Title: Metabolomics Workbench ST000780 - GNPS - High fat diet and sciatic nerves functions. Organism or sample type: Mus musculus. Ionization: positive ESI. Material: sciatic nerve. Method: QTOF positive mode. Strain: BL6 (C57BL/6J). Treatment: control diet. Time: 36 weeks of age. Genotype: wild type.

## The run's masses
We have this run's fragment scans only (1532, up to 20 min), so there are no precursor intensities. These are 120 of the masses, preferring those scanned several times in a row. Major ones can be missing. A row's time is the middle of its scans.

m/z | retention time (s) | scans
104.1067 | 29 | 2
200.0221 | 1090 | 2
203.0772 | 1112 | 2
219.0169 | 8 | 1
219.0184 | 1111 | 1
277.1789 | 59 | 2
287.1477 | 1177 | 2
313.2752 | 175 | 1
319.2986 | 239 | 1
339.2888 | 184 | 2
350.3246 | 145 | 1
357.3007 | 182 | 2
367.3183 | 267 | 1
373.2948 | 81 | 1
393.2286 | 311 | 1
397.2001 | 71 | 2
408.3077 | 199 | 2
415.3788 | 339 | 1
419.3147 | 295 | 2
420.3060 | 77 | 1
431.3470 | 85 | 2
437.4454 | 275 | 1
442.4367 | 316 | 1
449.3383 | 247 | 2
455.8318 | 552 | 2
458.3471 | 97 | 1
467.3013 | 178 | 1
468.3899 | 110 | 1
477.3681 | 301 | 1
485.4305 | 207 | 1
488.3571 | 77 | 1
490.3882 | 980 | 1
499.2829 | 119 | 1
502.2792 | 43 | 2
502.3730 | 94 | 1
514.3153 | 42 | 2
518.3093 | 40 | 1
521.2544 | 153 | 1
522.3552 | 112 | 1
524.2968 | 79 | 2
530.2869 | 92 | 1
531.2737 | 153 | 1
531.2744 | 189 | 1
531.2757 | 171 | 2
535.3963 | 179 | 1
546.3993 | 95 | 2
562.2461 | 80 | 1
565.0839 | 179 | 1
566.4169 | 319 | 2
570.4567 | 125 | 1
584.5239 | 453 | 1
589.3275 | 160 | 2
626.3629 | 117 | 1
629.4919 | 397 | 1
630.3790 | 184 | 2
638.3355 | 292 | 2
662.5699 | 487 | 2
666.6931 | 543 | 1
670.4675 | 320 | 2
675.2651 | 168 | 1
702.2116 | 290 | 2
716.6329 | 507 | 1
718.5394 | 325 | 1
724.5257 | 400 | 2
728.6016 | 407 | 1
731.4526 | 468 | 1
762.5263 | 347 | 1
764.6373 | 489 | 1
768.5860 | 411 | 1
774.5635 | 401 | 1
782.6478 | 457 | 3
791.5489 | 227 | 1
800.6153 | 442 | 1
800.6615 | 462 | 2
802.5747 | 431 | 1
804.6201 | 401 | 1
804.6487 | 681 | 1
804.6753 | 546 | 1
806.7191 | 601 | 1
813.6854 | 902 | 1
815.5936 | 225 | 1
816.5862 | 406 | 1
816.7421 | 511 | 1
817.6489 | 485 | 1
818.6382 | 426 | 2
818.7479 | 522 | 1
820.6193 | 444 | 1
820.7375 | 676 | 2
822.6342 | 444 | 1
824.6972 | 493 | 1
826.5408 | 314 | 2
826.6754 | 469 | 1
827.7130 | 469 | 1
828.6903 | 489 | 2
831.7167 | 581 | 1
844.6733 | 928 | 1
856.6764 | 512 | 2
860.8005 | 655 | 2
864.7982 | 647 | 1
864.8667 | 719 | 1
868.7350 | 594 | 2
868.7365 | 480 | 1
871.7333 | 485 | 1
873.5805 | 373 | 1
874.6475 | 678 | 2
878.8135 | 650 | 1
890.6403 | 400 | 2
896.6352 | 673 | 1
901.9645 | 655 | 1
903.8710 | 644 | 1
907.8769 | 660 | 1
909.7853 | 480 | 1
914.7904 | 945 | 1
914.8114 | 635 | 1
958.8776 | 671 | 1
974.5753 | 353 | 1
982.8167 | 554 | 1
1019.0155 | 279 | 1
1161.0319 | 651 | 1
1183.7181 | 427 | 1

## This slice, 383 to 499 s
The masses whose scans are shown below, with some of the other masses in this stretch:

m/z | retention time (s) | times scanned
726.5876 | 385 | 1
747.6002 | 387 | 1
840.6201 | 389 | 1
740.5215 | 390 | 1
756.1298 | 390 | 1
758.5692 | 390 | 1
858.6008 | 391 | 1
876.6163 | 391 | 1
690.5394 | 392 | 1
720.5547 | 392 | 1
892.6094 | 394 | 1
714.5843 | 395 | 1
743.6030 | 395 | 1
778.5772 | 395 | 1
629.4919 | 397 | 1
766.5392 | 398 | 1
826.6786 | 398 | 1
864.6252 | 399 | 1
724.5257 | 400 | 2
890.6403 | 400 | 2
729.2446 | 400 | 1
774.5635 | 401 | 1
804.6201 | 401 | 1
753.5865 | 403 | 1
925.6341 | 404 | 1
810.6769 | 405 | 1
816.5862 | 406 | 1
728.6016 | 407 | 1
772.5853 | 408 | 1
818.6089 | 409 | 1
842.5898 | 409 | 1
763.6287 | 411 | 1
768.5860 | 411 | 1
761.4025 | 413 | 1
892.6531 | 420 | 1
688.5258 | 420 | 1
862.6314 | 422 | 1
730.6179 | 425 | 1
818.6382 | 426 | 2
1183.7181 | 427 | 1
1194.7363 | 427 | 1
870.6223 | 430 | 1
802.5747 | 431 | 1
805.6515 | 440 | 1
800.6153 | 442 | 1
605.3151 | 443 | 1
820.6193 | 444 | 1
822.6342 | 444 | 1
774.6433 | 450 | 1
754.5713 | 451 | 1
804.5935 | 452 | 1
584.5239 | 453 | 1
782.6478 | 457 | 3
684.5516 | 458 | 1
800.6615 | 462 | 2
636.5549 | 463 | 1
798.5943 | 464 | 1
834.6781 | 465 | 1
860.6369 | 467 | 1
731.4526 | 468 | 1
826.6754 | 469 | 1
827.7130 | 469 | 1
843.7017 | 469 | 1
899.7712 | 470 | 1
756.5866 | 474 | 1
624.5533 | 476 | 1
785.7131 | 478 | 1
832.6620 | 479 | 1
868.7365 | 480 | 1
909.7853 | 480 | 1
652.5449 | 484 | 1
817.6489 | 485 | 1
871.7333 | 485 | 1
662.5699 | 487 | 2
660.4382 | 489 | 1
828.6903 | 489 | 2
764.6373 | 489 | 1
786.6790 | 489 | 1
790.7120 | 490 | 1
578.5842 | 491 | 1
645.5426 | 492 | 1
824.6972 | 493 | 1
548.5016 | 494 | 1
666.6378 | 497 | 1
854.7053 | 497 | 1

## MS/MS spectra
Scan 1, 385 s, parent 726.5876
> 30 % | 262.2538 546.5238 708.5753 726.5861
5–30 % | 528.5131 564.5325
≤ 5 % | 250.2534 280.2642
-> Tentatively the lipid HexCer 36:2;O2 (C42H79NO8, [M+H]+).
Annotated peaks: 726.5861 C42H80NO8+ (precursor); 708.5753 C42H78NO7+ (loss of H2O); 564.5325 C36H70NO3+ (loss of C6H10O5); 546.5238 C36H68NO2+ (loss of C6H12O6); 528.5131 C36H66NO+ (loss of C6H14O7); 280.2642 C18H34NO+; 262.2538 C18H32N+

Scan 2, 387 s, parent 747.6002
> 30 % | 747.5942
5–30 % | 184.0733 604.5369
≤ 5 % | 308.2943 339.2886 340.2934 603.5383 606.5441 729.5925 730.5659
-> Tentative formulas, best first: C41H84N2O7P+ 0.58. If right, neutral C41H83N2O7P, [M+H]+. If C41H84N2O7P+: fragments: 308.2943 C20H38NO+, 184.0733 C5H15NO4P+.

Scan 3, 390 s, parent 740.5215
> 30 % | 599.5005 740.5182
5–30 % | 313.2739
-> Composition C41H75NO8P+; not identified further. Class: Glycerophospholipids.
Annotated peaks: 740.5182 C41H75NO8P+ (precursor); 599.5005 C39H67O4+ (loss of C2H8NO4P); 313.2739 C19H37O3+

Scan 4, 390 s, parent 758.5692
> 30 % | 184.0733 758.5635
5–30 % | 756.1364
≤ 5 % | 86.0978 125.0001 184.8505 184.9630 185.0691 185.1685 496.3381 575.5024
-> Lipid: PC 34:2 (C42H80NO8P, [M+H]+).
Annotated peaks: 758.5635 C42H81NO8P+ (precursor); 496.3381 C24H51NO7P+; 184.0733 C5H15NO4P+; 125.0001 C2H6O4P+

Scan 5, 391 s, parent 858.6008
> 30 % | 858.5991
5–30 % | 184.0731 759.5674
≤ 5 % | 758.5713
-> Ion C50H85NO8P+, likely [M+H]+ of C50H84NO8P; structure open. Class: Glycerophospholipids.
Annotated peaks: 858.5991 C50H85NO8P+ (precursor); 759.5674 C46H80O6P+ (loss of C4H5NO2); 184.0731 C5H15NO4P+

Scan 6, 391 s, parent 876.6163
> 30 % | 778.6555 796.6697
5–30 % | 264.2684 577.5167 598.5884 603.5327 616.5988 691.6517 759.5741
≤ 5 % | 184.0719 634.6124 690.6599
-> Tentatively the lipid SHexCer 41:2;O2 (C47H89NO11S, [M+H]+).
Annotated peaks: 796.6697 C47H90NO8+ (loss of SO3); 778.6555 C47H88NO7+ (loss of H2O4S); 759.5741 C46H79O8+; 603.5327 C39H71O4+; 577.5167 C37H69O4+; 264.2684 C18H34N+

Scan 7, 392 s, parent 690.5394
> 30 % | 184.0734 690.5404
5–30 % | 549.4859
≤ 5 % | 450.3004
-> [M+H]+ of PC O-30:1, C38H76NO7P (rule-based lipid annotation).
Annotated peaks: 690.5404 C38H77NO7P+ (precursor); 549.4859 C35H65O4+; 184.0734 C5H15NO4P+

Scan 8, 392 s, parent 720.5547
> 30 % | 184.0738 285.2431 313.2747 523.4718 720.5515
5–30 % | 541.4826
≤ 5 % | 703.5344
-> Lipid: PC 31:0 (C39H78NO8P, [M+H]+).
Annotated peaks: 720.5515 C39H79NO8P+ (precursor); 541.4826 C33H65O5+ (loss of C6H14NO3P); 523.4718 C33H63O4+ (loss of C6H16NO4P); 313.2747 C19H37O3+; 285.2431 C17H33O3+; 184.0738 C5H15NO4P+

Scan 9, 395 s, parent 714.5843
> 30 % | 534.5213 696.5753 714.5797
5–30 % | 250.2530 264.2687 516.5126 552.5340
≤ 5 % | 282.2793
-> [M+H]+ of C41H79NO8. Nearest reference: HexCer 18:1;O2/17:0; the fit is partial. Compound class: hexosylceramide.
Annotated peaks: 696.5753 C41H78NO7+ (loss of H2O); 534.5213 C35H68NO2+ (loss of C6H12O6); 516.5126 C35H66NO+ (loss of C6H14O7); 282.2793 C18H36NO+; 264.2687 C18H34N+

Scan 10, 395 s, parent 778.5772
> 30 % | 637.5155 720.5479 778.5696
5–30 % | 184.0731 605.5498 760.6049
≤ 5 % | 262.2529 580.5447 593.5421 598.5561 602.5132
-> Formula only (level 4): ion C45H81NO7P+; adduct uncertain.
Annotated peaks: 778.5696 C45H81NO7P+ (precursor); 720.5479 C43H77O6P+•; 605.5498 C39H73O4+ (loss of C6H8NO3P); 602.5132 C38H68NO4+ (loss of C7H13O3P); 598.5561 C40H72NO2+ (loss of C5H9O5P); 262.2529 C18H32N+; 184.0731 C5H15NO4P+

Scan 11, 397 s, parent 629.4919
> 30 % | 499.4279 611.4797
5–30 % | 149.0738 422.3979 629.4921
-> Ion C35H69N2O5S+, likely [M+H]+ of C35H68N2O5S; structure open.
Annotated peaks: 629.4921 C35H69N2O5S+ (precursor); 611.4797 C35H67N2O4S+ (loss of H2O); 422.3979 C27H52NO2+; 149.0738 C5H13N2OS+
Possible structures for C35H68N2O5S [M+H]+ (probability): CCCCCCCCCCCCCCCCCCCCCCCC(=O)SCCNC(=O)CCNC(=O)C(O)C(C)(C)CO (in silico): 11%; something else: 89%

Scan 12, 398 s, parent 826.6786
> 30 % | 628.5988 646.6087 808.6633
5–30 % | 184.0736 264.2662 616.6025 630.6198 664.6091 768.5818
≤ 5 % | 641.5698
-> Ion C48H92NO9+, likely [M+H]+ of C48H91NO9; structure open.
Annotated peaks: 808.6633 C48H90NO8+ (loss of H2O); 646.6087 C46H78O+•; 630.6198 C42H80NO2+ (loss of C6H12O7); 616.6025 C41H78NO2+

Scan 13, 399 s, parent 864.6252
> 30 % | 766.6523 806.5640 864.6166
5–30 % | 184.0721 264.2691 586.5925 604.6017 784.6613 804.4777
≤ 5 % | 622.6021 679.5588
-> Best ion formula, uncertain: C46H90NO11S+. This scan alone may not settle the call.
Annotated peaks: 864.6166 C46H90NO11S+ (precursor); 784.6613 C46H90NO8+ (loss of SO3); 766.6523 C46H88NO7+ (loss of H2O4S); 604.6017 C40H78NO2+; 586.5925 C40H76NO+; 264.2691 C18H34N+

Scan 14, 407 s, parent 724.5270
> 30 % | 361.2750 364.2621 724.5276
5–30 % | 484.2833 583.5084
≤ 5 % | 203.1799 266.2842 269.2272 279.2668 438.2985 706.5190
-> Tentatively the lipid PE O-36:5 (C41H74NO7P, [M+H]+).
Annotated peaks: 724.5276 C41H75NO7P+ (precursor); 706.5190 C41H73NO6P+ (loss of H2O); 583.5084 C39H67O3+ (loss of C2H8NO4P); 484.2833 C25H43NO6P+; 361.2750 C23H37O3+; 279.2668 C19H35O+; 266.2842 C18H36N+; 203.1799 C15H23+

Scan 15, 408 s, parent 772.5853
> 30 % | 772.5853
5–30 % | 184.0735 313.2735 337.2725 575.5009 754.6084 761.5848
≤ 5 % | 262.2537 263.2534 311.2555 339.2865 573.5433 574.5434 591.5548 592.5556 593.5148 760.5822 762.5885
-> Formula only (level 4): ion C43H83NO8P+; adduct uncertain.
Annotated peaks: 772.5853 C43H83NO8P+ (precursor); 593.5148 C37H69O5+ (loss of C6H14NO3P); 591.5548 C42H71O+; 575.5009 C37H67O4+ (loss of C6H16NO4P); 574.5434 C34H72NO5+ (loss of C9H11O3P); 337.2725 C21H37O3+; 313.2735 C19H37O3+; 262.2537 C18H32N+; 184.0735 C5H15NO4P+

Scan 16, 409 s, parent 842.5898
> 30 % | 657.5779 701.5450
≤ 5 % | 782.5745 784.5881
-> Lipid: PS 40:3 (C46H84NO10P, [M+H]+).

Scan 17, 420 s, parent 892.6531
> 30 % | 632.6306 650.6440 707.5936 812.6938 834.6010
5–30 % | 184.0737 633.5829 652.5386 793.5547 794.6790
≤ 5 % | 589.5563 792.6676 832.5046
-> Composition C48H94NO11S+; not identified further. Class: Sphingolipids.
Annotated peaks: 812.6938 C48H94NO8+ (loss of SO3); 793.5547 C42H81O11S+ (loss of C6H13N); 707.5936 C47H79O4+; 650.6440 C42H84NO3+; 633.5829 C41H77O4+

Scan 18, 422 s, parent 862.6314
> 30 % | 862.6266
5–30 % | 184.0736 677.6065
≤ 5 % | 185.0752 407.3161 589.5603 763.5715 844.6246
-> [M+H]+ of PC 42:6, C50H88NO8P (rule-based lipid annotation).
Annotated peaks: 862.6266 C50H89NO8P+ (precursor); 844.6246 C50H87NO7P+ (loss of H2O); 677.6065 C43H81O5+ (loss of C7H8NO3P); 407.3161 C25H43O4+; 184.0736 C5H15NO4P+

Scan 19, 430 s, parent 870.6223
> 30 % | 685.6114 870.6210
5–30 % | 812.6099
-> Composition C48H89NO10P+; not identified further. Class: Glycerophospholipids.
Annotated peaks: 870.6210 C48H89NO10P+ (precursor); 685.6114 C45H81O4+ (loss of C3H8NO6P)

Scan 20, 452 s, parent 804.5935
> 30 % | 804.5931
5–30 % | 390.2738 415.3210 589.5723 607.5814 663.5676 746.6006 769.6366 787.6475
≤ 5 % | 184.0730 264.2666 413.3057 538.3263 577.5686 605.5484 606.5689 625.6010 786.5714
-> Composition C47H83NO7P+; not identified further. Class: Glycerophospholipids.
Annotated peaks: 804.5931 C47H83NO7P+ (precursor); 607.5814 C43H75O+ (loss of C4H8NO6P); 605.5484 C39H73O4+ (loss of C8H10NO3P); 538.3263 C29H49NO6P+; 415.3210 C27H43O3+; 390.2738 C24H38O4+•; 184.0730 C5H15NO4P+

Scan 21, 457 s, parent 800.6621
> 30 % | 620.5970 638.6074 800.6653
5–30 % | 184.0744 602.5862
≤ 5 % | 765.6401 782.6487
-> Likely the lipid HexCer 40:1;O3 (C46H89NO9, [M+H]+).
Annotated peaks: 800.6653 C46H90NO9+ (precursor); 782.6487 C46H88NO8+ (loss of H2O); 638.6074 C40H80NO4+ (loss of C6H10O5); 620.5970 C40H78NO3+ (loss of C6H12O6); 602.5862 C40H76NO2+ (loss of C6H14O7)

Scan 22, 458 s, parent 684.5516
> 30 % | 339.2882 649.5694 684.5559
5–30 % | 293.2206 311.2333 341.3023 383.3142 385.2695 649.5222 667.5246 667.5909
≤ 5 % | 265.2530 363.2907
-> Ion C43H74NO5+, likely [M+NH4]+ of C43H70O5; structure open. Class: Glycerolipids.
Annotated peaks: 684.5559 C43H74NO5+ (precursor); 649.5222 C43H69O4+ (loss of H2O + NH3); 383.3142 C23H43O4+; 339.2882 C21H39O3+

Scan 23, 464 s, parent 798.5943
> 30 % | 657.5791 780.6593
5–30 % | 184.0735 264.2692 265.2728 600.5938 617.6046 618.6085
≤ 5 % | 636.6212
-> Composition C45H85NO8P+; not identified further. Class: Glycerophospholipids.
Annotated peaks: 657.5791 C43H77O4+ (loss of C2H8NO4P); 600.5938 C37H78NO4+ (loss of C8H7O4P); 264.2692 C18H34N+; 184.0735 C5H15NO4P+

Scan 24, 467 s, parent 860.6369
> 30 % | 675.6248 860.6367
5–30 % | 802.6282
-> Composition C47H91NO10P+; not identified further. Class: Glycerophospholipids.
Annotated peaks: 860.6367 C47H91NO10P+ (precursor); 802.6282 C45H89NO8P+ (loss of C2H2O2)

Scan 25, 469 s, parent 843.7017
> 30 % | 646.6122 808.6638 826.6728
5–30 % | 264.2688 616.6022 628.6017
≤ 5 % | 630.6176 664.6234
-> [M+NH4]+ of HexCer 42:2;O3, C48H91NO9.
Annotated peaks: 826.6728 C48H92NO9+ (loss of NH3); 808.6638 C48H90NO8+ (loss of H2O + NH3); 664.6234 C42H82NO4+ (loss of C6H13NO5); 646.6122 C42H80NO3+ (loss of C6H15NO6); 616.6022 C41H78NO2+; 264.2688 C18H34N+

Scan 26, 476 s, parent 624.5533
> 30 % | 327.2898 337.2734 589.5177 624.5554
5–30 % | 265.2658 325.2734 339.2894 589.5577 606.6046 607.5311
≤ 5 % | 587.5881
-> [M+NH4]+ of DG 17:0_18:2, C38H70O5 (rule-based lipid annotation).
Annotated peaks: 624.5554 C38H74NO5+ (precursor); 607.5311 C38H71O5+ (loss of NH3); 589.5177 C38H69O4+ (loss of H2O + NH3); 339.2894 C21H39O3+; 337.2734 C21H37O3+; 327.2898 C20H39O3+; 325.2734 C20H37O3+

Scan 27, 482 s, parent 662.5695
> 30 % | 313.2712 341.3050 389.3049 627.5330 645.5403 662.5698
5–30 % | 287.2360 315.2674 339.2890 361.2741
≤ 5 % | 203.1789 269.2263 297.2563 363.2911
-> Fragments are those of a diacylglycerol. Mass fits DG 38:4, C41H72O5, as [M+NH4]+. Sum composition; the individual chains are not resolved.
Annotated peaks: 662.5698 C41H76NO5+ (precursor); 627.5330 C41H71O4+ (loss of H2O + NH3); 389.3049 C25H41O3+; 363.2911 C23H39O3+; 361.2741 C23H37O3+; 341.3050 C21H41O3+; 339.2890 C21H39O3+; 315.2674 C22H35O+; 297.2563 C22H33+; 287.2360 C20H31O+; 269.2263 C20H29+; 203.1789 C15H23+

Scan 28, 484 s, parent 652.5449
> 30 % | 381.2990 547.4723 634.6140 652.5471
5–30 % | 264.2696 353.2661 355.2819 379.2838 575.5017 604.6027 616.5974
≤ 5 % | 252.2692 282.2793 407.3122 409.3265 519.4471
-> Composition C39H74NO6+; not identified further. Class: Glycerolipids.
Annotated peaks: 652.5471 C39H74NO6+ (precursor); 575.5017 C37H67O4+ (loss of C2H7NO2); 547.4723 C35H63O4+ (loss of C4H11NO2); 381.2990 C23H41O4+; 379.2838 C23H39O4+; 355.2819 C21H39O4+; 282.2793 C18H36NO+; 264.2696 C18H34N+

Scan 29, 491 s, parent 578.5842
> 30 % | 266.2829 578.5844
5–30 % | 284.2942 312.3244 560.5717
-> Composition C38H76NO2+; not identified further.
Annotated peaks: 578.5844 C38H76NO2+ (precursor); 312.3244 C20H42NO+; 284.2942 C18H38NO+; 266.2829 C18H36N+

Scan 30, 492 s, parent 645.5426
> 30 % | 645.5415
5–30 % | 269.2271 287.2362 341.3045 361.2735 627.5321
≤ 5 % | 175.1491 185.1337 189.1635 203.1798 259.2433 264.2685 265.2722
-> Elutes with scan 27, and together they fit one molecule, C41H72O5, as [M+NH4]+ there and [M+H]+ here. That would make the ion C41H73O5+.
Annotated peaks: 645.5415 C41H73O5+ (precursor); 627.5321 C41H71O4+ (loss of H2O); 361.2735 C23H37O3+; 341.3045 C21H41O3+; 287.2362 C20H31O+; 269.2271 C20H29+; 259.2433 C19H31+; 203.1798 C15H23+; 189.1635 C14H21+

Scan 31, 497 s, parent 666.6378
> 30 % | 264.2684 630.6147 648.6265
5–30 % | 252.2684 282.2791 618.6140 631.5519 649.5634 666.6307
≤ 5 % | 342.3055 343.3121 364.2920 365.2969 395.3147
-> Composition C42H84NO4+; not identified further.
Annotated peaks: 648.6265 C42H82NO3+ (loss of H2O); 630.6147 C42H80NO2+ (loss of 2 H2O); 282.2791 C18H36NO+; 264.2684 C18H34N+; 252.2684 C17H34N+

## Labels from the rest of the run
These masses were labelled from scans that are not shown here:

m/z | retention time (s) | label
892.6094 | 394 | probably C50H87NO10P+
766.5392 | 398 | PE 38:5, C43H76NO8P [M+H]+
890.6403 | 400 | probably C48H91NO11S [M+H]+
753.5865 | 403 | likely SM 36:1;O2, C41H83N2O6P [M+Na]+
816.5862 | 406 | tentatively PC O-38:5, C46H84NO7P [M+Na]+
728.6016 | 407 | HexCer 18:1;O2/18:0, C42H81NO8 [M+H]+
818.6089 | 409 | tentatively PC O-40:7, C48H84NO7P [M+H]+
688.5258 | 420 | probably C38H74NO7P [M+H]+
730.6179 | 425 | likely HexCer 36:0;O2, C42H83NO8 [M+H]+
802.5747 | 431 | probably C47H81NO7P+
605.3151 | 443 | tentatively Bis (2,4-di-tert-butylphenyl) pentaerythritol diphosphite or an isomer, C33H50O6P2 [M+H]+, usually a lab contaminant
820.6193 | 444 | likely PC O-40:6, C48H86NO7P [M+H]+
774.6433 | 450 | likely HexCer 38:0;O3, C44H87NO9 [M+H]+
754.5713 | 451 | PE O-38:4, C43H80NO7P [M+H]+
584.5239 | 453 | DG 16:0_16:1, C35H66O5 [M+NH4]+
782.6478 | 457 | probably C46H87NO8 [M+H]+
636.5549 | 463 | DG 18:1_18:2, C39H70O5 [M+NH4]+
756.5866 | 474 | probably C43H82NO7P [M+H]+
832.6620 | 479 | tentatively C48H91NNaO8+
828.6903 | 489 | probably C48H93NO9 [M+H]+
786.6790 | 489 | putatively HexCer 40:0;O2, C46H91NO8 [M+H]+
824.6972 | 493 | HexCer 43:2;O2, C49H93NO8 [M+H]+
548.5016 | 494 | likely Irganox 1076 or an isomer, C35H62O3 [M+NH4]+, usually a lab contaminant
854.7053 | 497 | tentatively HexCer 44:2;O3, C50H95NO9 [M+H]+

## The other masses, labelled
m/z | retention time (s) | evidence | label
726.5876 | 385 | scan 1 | tentatively HexCer 36:2;O2, C42H79NO8 [M+H]+
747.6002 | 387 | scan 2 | unknown
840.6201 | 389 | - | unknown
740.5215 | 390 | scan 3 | C41H75NO8P+
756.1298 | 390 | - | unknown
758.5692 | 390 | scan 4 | PC 34:2, C42H80NO8P [M+H]+
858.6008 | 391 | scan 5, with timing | probably C50H84NO8P [M+H]+, though it may just be [M+H-H2O]+ of the molecule that gives 876.6163 (tentatively SHexCer 41:2;O2)
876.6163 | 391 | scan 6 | tentatively SHexCer 41:2;O2, C47H89NO11S [M+H]+
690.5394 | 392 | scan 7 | PC O-30:1, C38H76NO7P [M+H]+
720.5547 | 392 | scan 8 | PC 31:0, C39H78NO8P [M+H]+
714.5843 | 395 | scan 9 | tentatively HexCer 18:1;O2/17:0 or an isomer, C41H79NO8 [M+H]+
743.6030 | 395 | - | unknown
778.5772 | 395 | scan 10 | C45H81NO7P+
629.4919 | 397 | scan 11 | probably C35H68N2O5S [M+H]+
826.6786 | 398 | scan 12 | probably C48H91NO9 [M+H]+
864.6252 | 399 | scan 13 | tentatively C46H90NO11S+
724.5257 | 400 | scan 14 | tentatively PE O-36:5, C41H74NO7P [M+H]+
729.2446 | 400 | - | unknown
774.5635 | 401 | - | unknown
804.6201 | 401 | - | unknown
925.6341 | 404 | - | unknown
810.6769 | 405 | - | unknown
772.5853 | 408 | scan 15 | C43H83NO8P+
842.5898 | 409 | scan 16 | PS 40:3, C46H84NO10P [M+H]+
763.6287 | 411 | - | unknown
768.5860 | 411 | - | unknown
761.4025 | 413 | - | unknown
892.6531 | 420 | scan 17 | C48H94NO11S+
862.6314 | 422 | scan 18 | PC 42:6, C50H88NO8P [M+H]+
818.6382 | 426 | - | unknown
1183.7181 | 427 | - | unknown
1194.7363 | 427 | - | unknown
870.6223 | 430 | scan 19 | C48H89NO10P+
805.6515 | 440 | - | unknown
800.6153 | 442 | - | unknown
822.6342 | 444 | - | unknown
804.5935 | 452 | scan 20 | C47H83NO7P+
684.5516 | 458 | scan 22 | probably C43H70O5 [M+NH4]+
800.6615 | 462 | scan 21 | likely HexCer 40:1;O3, C46H89NO9 [M+H]+
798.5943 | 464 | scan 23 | C45H85NO8P+
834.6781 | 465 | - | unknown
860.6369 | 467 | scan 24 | C47H91NO10P+
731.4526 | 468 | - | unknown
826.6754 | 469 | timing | probably [M+H]+ of the molecule that gives 843.7017 (HexCer 42:2;O3)
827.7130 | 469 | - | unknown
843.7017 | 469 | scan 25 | HexCer 42:2;O3, C48H91NO9 [M+NH4]+
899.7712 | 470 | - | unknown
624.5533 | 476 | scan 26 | DG 17:0_18:2, C38H70O5 [M+NH4]+
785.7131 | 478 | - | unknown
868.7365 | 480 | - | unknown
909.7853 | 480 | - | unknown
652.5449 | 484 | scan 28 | C39H74NO6+
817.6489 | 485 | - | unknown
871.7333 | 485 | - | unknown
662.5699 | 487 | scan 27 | DG 38:4, C41H72O5 [M+NH4]+
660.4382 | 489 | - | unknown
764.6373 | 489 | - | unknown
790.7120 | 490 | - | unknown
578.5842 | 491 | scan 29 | C38H76NO2+
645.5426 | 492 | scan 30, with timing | probably [M+H]+ of the molecule that gives 662.5699 (DG 38:4)
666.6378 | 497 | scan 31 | C42H84NO4+

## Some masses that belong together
- At 469 s, 2 masses probably come from one molecule, HexCer 42:2;O3 (C48H91NO9): 843.7017 [M+NH4]+ and 826.6754 [M+H]+.
- At 487 s, 2 masses probably come from one molecule, DG 38:4 (C41H72O5): 662.5699 [M+NH4]+ and 645.5426 [M+H]+.